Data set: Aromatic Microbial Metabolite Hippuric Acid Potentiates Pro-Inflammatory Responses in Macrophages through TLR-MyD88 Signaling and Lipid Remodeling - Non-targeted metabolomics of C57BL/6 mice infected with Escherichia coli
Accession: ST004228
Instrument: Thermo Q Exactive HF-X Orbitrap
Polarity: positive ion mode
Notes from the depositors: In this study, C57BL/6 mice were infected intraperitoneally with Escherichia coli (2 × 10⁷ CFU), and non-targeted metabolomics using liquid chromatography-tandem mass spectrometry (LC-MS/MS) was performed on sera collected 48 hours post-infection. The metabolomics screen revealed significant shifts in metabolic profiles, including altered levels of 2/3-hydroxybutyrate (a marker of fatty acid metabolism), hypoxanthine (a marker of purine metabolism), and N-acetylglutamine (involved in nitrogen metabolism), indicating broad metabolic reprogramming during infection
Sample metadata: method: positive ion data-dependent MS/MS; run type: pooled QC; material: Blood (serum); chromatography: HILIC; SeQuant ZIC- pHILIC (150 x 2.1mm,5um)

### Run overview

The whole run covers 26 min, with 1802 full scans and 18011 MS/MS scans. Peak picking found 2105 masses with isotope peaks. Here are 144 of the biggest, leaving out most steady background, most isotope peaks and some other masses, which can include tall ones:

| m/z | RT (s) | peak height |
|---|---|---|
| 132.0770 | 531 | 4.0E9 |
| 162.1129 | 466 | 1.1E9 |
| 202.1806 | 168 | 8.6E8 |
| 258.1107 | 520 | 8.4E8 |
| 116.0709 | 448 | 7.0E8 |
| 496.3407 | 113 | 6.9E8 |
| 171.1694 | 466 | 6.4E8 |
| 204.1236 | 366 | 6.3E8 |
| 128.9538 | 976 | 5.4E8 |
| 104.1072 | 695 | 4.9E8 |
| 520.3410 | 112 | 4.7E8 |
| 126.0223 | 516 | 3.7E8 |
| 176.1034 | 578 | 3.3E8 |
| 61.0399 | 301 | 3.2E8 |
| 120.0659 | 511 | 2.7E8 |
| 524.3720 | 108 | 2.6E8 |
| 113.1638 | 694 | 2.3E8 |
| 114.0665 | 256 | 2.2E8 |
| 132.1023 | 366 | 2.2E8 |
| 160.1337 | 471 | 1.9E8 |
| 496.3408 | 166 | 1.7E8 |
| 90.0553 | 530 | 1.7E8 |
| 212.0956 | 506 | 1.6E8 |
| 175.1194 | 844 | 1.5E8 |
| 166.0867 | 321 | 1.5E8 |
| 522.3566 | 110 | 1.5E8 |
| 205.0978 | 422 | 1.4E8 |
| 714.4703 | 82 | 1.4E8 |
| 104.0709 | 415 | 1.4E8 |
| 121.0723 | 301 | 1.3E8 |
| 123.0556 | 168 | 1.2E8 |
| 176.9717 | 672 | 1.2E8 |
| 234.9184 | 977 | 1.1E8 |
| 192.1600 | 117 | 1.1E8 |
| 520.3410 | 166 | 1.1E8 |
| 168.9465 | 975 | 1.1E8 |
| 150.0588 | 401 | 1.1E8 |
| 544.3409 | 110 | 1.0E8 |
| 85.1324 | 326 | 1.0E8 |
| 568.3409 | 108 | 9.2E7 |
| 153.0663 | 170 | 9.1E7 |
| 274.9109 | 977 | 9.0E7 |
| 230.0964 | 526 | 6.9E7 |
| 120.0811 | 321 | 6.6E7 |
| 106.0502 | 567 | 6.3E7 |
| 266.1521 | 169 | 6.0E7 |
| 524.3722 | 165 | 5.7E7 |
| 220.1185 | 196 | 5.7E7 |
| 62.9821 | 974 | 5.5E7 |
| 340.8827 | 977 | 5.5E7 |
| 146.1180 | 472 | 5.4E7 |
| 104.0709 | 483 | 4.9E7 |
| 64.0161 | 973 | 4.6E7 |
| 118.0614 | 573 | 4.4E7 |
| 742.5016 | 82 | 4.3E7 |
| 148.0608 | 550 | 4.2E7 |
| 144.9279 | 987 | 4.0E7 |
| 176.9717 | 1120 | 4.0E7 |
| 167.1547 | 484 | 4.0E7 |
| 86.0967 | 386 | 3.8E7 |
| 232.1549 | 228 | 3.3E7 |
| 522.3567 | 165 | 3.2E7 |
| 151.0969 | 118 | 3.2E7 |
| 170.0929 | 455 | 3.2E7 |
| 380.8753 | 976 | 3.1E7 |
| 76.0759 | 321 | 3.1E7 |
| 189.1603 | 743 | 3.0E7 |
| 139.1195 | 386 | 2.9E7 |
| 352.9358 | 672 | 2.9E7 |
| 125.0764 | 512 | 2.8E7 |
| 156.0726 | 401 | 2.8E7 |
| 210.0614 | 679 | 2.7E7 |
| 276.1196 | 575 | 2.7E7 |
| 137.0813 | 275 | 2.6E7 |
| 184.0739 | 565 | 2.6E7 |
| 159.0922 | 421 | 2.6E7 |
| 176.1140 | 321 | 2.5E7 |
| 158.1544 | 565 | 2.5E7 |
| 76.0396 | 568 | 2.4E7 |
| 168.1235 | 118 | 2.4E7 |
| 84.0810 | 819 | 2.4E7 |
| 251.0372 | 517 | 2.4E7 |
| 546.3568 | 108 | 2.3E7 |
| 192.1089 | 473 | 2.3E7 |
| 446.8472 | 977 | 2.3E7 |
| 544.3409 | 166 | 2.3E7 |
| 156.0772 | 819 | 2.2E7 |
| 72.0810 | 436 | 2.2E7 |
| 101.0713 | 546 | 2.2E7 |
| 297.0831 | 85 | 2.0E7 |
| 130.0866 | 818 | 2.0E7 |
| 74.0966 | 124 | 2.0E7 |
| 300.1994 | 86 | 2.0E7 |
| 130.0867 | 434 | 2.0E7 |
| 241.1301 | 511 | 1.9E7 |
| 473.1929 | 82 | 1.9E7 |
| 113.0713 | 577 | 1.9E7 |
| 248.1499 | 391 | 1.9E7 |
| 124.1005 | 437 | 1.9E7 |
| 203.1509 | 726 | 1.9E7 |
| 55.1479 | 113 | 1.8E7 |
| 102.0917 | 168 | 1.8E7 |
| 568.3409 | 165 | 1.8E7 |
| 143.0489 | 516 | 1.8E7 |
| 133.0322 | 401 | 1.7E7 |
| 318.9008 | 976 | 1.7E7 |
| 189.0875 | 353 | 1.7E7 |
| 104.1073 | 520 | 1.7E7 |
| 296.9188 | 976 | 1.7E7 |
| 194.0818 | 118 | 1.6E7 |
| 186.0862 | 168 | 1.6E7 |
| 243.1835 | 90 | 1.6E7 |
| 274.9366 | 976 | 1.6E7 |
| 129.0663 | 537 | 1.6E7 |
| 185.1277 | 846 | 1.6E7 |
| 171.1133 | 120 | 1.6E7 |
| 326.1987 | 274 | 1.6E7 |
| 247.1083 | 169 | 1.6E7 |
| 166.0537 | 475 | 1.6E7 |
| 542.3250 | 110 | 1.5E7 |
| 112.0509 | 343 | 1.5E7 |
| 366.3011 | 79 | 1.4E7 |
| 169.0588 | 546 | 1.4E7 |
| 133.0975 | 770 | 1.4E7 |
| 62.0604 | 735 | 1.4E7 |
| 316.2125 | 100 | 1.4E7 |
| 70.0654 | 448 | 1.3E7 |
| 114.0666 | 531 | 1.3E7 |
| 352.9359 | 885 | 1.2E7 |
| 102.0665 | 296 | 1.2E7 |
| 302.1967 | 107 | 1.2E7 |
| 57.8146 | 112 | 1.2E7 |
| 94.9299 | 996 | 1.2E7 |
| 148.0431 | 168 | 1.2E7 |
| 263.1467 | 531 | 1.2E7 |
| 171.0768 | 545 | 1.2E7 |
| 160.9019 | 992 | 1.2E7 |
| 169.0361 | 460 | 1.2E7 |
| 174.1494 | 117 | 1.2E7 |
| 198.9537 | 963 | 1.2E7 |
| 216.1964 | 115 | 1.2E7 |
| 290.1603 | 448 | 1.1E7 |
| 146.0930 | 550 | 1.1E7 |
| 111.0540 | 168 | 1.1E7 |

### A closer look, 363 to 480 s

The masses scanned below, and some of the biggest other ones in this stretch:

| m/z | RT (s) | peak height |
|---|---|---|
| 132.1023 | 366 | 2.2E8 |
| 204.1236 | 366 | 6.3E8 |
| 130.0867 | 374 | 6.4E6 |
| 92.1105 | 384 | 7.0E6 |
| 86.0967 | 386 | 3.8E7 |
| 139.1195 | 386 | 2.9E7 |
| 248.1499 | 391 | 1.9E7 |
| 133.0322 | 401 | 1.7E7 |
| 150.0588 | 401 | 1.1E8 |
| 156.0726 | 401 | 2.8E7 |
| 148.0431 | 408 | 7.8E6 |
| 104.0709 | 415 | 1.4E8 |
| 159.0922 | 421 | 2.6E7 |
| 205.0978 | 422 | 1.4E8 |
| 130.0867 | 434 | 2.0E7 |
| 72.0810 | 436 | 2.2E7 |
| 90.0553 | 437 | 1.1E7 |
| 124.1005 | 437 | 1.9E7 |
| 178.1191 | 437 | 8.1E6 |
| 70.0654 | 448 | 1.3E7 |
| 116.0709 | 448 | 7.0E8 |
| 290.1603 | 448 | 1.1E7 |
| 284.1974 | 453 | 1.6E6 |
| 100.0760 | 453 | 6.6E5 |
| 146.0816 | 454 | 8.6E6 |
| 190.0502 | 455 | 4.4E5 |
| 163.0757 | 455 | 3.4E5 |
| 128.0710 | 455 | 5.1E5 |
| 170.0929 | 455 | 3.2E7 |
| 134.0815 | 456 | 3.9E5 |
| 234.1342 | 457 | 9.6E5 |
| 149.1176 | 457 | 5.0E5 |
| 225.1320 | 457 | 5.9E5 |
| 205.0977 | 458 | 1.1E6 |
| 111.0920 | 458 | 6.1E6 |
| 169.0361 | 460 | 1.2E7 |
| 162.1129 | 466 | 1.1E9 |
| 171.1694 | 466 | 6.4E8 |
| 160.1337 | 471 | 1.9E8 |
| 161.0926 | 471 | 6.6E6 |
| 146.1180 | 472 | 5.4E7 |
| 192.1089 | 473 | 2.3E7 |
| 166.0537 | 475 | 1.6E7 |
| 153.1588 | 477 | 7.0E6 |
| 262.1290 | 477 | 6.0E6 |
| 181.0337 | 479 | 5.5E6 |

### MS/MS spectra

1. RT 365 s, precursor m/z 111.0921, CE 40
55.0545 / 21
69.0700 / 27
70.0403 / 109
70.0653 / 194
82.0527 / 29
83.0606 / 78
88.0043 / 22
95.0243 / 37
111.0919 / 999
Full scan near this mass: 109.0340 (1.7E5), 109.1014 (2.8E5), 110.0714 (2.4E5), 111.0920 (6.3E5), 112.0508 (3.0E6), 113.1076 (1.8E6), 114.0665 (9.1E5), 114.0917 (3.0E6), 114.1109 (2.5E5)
Ion formula C6H11N2+; adduct and structure open. Estimated probability 1.00.
Fragment ions: 55.0545 = C4H7+; 69.0700 = C5H9+; 70.0653 = C4H8N+; 83.0606 = C4H7N2+; 111.0919 = C6H11N2+ precursor

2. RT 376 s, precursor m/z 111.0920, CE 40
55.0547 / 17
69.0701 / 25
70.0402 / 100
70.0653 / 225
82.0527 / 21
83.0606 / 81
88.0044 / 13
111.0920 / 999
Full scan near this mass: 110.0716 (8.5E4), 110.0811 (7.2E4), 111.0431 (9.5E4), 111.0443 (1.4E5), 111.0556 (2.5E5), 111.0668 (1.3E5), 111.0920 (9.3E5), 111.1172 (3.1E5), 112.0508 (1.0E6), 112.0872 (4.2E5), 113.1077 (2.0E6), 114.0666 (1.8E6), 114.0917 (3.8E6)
Ion formula C6H11N2+; adduct and structure open. Estimated probability 1.00.
Fragment ions: 55.0547 = C4H7+; 69.0701 = C5H9+; 70.0653 = C4H8N+; 83.0606 = C4H7N2+; 111.0920 = C6H11N2+ precursor

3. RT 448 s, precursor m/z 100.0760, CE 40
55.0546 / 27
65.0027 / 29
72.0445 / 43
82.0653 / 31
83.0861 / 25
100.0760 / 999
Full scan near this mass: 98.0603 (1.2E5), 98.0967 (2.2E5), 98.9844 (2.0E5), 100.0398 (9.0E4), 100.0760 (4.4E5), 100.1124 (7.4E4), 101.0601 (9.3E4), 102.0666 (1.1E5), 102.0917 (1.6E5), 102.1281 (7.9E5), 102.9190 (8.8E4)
Ion formula C5H10NO+; adduct and structure open. Estimated probability 0.99.
Fragment ions: 55.0546 = C4H7+; 72.0445 = C3H6NO+; 82.0653 = C5H8N+; 100.0760 = C5H10NO+ precursor

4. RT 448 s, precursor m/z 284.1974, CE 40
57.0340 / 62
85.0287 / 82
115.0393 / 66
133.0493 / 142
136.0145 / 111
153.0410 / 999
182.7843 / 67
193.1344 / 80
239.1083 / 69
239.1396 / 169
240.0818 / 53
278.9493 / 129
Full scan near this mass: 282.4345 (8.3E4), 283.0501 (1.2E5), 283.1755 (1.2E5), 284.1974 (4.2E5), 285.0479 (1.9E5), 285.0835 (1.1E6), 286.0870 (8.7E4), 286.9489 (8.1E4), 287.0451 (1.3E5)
Mass differences fit C2H7N to 239.1396. Small ions: 115.0393 C5H7O3+, 85.0287 C4H5O2+, 57.0340 C3H5O+.

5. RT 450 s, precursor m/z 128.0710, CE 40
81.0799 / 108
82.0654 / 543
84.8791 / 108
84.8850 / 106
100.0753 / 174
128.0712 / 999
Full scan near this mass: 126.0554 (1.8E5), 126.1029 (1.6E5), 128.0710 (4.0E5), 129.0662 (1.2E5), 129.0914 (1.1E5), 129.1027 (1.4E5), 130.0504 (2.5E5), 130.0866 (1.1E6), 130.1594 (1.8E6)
Mass differences fit CO to 100.0753, CH2O2 to 82.0654. Small ions: 82.0654 C5H8N+.

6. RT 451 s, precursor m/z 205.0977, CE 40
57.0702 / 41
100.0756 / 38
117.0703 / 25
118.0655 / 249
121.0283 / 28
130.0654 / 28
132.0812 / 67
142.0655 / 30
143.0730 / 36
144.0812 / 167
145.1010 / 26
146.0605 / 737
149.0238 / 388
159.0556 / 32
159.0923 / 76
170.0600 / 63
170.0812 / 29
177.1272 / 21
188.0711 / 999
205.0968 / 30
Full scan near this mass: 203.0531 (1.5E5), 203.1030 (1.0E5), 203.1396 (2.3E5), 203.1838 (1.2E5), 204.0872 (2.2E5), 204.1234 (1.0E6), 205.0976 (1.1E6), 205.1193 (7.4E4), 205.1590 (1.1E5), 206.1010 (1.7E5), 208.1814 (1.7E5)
C11H12N2O2, seen as [M+H]+. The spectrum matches Tryptophan, NC(Cc1c[nH]c2ccccc12)C(=O)O (MSI level 2). Alternative with the same formula: O=C(O)CNCc1c[nH]c2ccccc12.
Fragment ions: 118.0655 = C8H8N+; 130.0654 = C9H8N+; 132.0812 = C9H10N+; 142.0655 = C10H8N+; 144.0812 = C10H10N+; 146.0605 = C9H8NO+; 159.0923 = C10H11N2+; 170.0600 = C11H8NO+; 188.0711 = C11H10NO2+; 205.0968 = C11H13N2O2+ precursor

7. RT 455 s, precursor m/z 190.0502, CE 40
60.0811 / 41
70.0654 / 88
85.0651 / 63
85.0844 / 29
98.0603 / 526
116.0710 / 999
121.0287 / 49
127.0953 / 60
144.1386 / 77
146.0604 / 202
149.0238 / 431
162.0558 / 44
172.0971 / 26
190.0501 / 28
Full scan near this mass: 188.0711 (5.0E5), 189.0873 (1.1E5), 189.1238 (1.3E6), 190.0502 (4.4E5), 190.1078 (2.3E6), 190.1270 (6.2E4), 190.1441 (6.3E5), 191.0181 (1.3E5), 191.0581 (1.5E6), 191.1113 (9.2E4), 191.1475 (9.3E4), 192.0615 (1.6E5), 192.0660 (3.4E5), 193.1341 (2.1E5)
Best ion formula, uncertain: C10H8NO3+. The spectrum may be mixed.

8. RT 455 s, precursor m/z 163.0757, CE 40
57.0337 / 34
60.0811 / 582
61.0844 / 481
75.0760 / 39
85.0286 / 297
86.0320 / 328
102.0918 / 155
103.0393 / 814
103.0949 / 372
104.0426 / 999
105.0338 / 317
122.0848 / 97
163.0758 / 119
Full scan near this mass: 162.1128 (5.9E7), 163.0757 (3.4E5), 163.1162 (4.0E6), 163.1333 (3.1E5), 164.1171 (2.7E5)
Best ion formula, uncertain: C10H11O2+. The spectrum may be mixed.

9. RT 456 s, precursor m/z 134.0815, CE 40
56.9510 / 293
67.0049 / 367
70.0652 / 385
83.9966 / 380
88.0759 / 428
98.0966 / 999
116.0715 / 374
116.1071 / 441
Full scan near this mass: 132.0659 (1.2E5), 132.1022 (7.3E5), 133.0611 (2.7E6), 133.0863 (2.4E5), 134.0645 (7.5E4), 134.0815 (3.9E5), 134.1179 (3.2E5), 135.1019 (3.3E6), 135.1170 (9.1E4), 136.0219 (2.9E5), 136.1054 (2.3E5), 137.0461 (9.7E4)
Likely formula C5H11NO3 ([M+H]+, ion C5H12NO3+). The spectrum may be mixed.

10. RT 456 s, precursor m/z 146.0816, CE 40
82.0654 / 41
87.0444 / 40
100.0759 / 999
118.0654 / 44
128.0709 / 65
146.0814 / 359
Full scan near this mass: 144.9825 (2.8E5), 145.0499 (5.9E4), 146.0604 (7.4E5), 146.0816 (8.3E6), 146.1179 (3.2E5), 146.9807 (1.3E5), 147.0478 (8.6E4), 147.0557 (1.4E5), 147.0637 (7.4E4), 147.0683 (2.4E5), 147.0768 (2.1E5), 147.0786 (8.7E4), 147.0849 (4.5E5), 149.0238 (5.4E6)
Likely formula C6H11NO3 ([M+H]+, ion C6H12NO3+). Estimated probability 0.71. Likely class: Carboxylic acids and derivatives.
Fragment ions: 82.0654 = C5H8N+; 87.0444 = C4H7O2+; 100.0759 = C5H10NO+; 128.0709 = C6H10NO2+; 146.0814 = C6H12NO3+ precursor

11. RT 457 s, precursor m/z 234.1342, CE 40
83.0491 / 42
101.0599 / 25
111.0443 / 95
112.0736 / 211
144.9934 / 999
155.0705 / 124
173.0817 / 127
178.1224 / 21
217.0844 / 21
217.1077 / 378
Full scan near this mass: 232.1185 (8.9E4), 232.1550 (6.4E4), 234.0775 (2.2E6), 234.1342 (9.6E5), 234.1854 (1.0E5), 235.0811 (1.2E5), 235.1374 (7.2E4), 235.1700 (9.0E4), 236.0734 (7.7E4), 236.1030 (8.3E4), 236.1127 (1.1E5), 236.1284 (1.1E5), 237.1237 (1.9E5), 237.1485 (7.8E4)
Ion formula C10H20NO5+; adduct and structure open. The spectrum may be mixed.

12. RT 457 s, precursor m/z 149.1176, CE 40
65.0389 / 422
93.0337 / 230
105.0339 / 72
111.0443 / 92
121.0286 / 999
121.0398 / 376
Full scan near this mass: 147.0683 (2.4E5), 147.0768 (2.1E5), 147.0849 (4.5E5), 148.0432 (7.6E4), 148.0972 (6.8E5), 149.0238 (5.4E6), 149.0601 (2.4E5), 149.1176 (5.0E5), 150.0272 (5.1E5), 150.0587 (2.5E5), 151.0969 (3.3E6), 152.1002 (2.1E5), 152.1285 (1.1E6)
Best ion formula, uncertain: C7H17O3+. The spectrum may be mixed.

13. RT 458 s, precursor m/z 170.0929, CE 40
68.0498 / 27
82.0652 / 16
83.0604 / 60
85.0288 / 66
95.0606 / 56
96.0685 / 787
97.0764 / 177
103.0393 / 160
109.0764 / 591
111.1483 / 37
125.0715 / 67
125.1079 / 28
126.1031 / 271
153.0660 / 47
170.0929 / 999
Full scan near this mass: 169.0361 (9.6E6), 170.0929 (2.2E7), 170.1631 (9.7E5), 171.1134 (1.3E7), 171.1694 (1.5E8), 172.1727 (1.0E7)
[M+H]+ of 3-methylhistidine (C7H11N3O2); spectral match. c1(CC(N)C(=O)O)cncn1C The spectrum does not separate it from 1-Methyl-L-histidine (Cn1cnc(CC(N)C(=O)O)c1).
Fragment ions: 68.0498 = C4H6N+; 82.0652 = C5H8N+; 83.0604 = C4H7N2+; 95.0606 = C5H7N2+; 97.0764 = C5H9N2+; 109.0764 = C6H9N2+; 125.0715 = C6H9N2O+; 126.1031 = C6H12N3+; 153.0660 = C7H9N2O2+; 170.0929 = C7H12N3O2+ precursor

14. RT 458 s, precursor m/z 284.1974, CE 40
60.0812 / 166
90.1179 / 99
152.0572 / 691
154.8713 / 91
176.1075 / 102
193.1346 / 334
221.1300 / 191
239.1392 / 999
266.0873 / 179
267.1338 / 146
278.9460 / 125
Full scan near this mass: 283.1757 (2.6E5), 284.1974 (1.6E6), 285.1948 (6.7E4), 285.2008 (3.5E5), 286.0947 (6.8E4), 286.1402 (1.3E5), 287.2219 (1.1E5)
Best ion formula, uncertain: C14H26N3O3+. This scan alone may not settle the call. Estimated probability 0.72.
Fragment ions: 60.0812 = C3H10N+; 176.1075 = C11H14NO+; 193.1346 = C11H17N2O+; 221.1300 = C12H17N2O2+; 239.1392 = C12H19N2O3+

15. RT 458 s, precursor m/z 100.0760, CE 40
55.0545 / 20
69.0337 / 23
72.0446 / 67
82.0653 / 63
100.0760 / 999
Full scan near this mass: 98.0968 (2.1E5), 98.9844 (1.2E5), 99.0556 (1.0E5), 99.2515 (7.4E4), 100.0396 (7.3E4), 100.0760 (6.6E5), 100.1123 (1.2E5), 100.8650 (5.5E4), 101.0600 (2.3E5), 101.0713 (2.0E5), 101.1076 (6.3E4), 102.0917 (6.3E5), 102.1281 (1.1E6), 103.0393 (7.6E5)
Ion formula C5H10NO+; adduct and structure open. Estimated probability 1.00.
Fragment ions: 55.0545 = C4H7+; 69.0337 = C4H5O+; 72.0446 = C3H6NO+; 82.0653 = C5H8N+; 100.0760 = C5H10NO+ precursor

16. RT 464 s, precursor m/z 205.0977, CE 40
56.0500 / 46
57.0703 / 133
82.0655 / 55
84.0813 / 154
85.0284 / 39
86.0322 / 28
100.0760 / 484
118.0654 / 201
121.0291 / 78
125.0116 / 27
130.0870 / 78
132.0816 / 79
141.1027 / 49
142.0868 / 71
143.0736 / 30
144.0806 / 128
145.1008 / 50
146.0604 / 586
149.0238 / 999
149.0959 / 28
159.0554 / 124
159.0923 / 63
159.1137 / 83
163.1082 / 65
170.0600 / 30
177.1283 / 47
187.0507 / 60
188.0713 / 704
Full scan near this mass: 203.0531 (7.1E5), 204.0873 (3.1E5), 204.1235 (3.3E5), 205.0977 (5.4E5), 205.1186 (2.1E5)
[M+H]+ of C11H12N2O2; best candidate, uncertain: Tryptophan, NC(Cc1c[nH]c2ccccc12)C(=O)O. Estimated probability 0.57.
Fragment ions: 56.0500 = C3H6N+; 57.0703 = C4H9+; 82.0655 = C5H8N+; 84.0813 = C5H10N+; 100.0760 = C5H10NO+; 118.0654 = C8H8N+; 121.0291 = C7H5O2+; 132.0816 = C9H10N+; 144.0806 = C10H10N+; 146.0604 = C9H8NO+; 159.0554 = C9H7N2O+; 159.0923 = C10H11N2+; 188.0713 = C11H10NO2+
Structure candidates for C11H12N2O2 [M+H]+, most likely first: Tryptophan, NC(Cc1c[nH]c2ccccc12)C(=O)O 57%; 2-(1H-indol-3-ylmethylamino)acetic acid, O=C(O)CNCc1c[nH]c2ccccc12 3%; other 40%

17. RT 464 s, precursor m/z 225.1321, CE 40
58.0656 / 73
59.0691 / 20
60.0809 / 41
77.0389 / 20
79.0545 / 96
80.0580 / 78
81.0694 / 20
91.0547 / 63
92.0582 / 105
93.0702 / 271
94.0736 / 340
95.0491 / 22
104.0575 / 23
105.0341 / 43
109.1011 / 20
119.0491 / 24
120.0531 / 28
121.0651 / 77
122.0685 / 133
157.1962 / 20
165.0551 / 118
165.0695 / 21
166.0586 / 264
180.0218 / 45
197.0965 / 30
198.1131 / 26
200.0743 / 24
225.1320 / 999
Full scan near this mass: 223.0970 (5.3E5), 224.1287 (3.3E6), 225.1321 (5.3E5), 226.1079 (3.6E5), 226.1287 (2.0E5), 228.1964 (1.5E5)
Ion formula C12H18NO3+; adduct and structure open. The selected precursor is its M+1 isotope peak.

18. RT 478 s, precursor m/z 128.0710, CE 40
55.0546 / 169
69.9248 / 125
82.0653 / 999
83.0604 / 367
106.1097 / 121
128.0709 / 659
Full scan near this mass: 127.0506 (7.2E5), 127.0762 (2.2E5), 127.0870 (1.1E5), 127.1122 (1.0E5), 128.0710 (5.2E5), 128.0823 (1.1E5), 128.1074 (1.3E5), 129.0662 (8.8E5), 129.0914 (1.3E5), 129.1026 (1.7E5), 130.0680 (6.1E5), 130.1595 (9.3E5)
Mass differences fit CH2O2 to 82.0653. Small ions: 83.0604 C4H7N2+, 82.0653 C5H8N+, 55.0546 C4H7+.

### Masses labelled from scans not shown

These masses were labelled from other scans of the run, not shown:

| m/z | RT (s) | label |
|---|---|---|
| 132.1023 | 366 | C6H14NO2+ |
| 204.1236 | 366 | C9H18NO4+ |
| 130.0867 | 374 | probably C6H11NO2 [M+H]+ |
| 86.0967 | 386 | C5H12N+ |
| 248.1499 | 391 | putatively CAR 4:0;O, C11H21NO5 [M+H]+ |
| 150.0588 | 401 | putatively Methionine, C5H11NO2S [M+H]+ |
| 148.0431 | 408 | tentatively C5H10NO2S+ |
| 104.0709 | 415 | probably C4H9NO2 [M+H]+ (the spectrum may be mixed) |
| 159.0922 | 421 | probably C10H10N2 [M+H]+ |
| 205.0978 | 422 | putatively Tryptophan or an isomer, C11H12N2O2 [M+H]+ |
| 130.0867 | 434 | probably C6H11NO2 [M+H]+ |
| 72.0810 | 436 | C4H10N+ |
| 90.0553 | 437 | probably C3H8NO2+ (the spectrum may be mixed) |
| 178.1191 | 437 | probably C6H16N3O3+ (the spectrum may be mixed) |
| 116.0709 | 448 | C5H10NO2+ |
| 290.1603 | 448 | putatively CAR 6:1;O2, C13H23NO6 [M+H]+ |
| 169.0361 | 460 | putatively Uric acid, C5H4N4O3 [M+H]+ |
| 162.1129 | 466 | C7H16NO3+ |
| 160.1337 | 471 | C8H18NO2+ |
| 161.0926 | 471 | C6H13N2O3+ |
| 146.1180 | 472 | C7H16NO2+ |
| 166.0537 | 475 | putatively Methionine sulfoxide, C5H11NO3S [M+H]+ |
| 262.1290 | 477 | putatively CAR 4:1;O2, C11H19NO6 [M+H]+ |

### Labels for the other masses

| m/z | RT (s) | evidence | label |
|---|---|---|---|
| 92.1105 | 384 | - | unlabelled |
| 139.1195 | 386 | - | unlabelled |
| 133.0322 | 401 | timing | probably [M+H-NH3]+ of the molecule that gives 150.0588 (putatively Methionine) |
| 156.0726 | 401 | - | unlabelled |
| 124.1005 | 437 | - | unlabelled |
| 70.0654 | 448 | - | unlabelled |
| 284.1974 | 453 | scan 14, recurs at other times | tentatively C14H26N3O3+ (perhaps background, or a peak's tail) |
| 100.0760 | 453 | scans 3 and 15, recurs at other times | C5H10NO+ (perhaps background, or a peak's tail) |
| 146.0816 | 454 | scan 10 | probably C6H11NO3 [M+H]+ |
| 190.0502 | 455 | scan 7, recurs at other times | tentatively C10H8NO3+ (the spectrum may be mixed) (perhaps background, or a peak's tail) |
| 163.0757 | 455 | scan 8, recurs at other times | tentatively C10H11O2+ (the spectrum may be mixed) (perhaps background, or a peak's tail) |
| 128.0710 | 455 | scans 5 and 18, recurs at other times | unlabelled (perhaps background, or a peak's tail) |
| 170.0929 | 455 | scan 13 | putatively 3-methylhistidine or an isomer, C7H11N3O2 [M+H]+ |
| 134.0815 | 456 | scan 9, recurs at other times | probably C5H11NO3 [M+H]+ (the spectrum may be mixed) (perhaps background, or a peak's tail) |
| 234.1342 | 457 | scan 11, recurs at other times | probably C10H20NO5+ (the spectrum may be mixed) (perhaps background, or a peak's tail) |
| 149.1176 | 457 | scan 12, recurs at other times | tentatively C7H17O3+ (the spectrum may be mixed) (perhaps background, or a peak's tail) |
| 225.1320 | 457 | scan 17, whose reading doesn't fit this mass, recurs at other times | unlabelled (perhaps background, or a peak's tail) |
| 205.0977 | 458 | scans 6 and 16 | putatively Tryptophan or an isomer, C11H12N2O2 [M+H]+ |
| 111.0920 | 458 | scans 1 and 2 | C6H11N2+ |
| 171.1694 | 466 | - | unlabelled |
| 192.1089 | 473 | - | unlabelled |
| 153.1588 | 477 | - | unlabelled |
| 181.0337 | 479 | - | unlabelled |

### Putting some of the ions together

- At 401 s, 2 masses probably come from one molecule, putatively Methionine (C5H11NO2S): 150.0588 [M+H]+ and 133.0322 [M+H-NH3]+.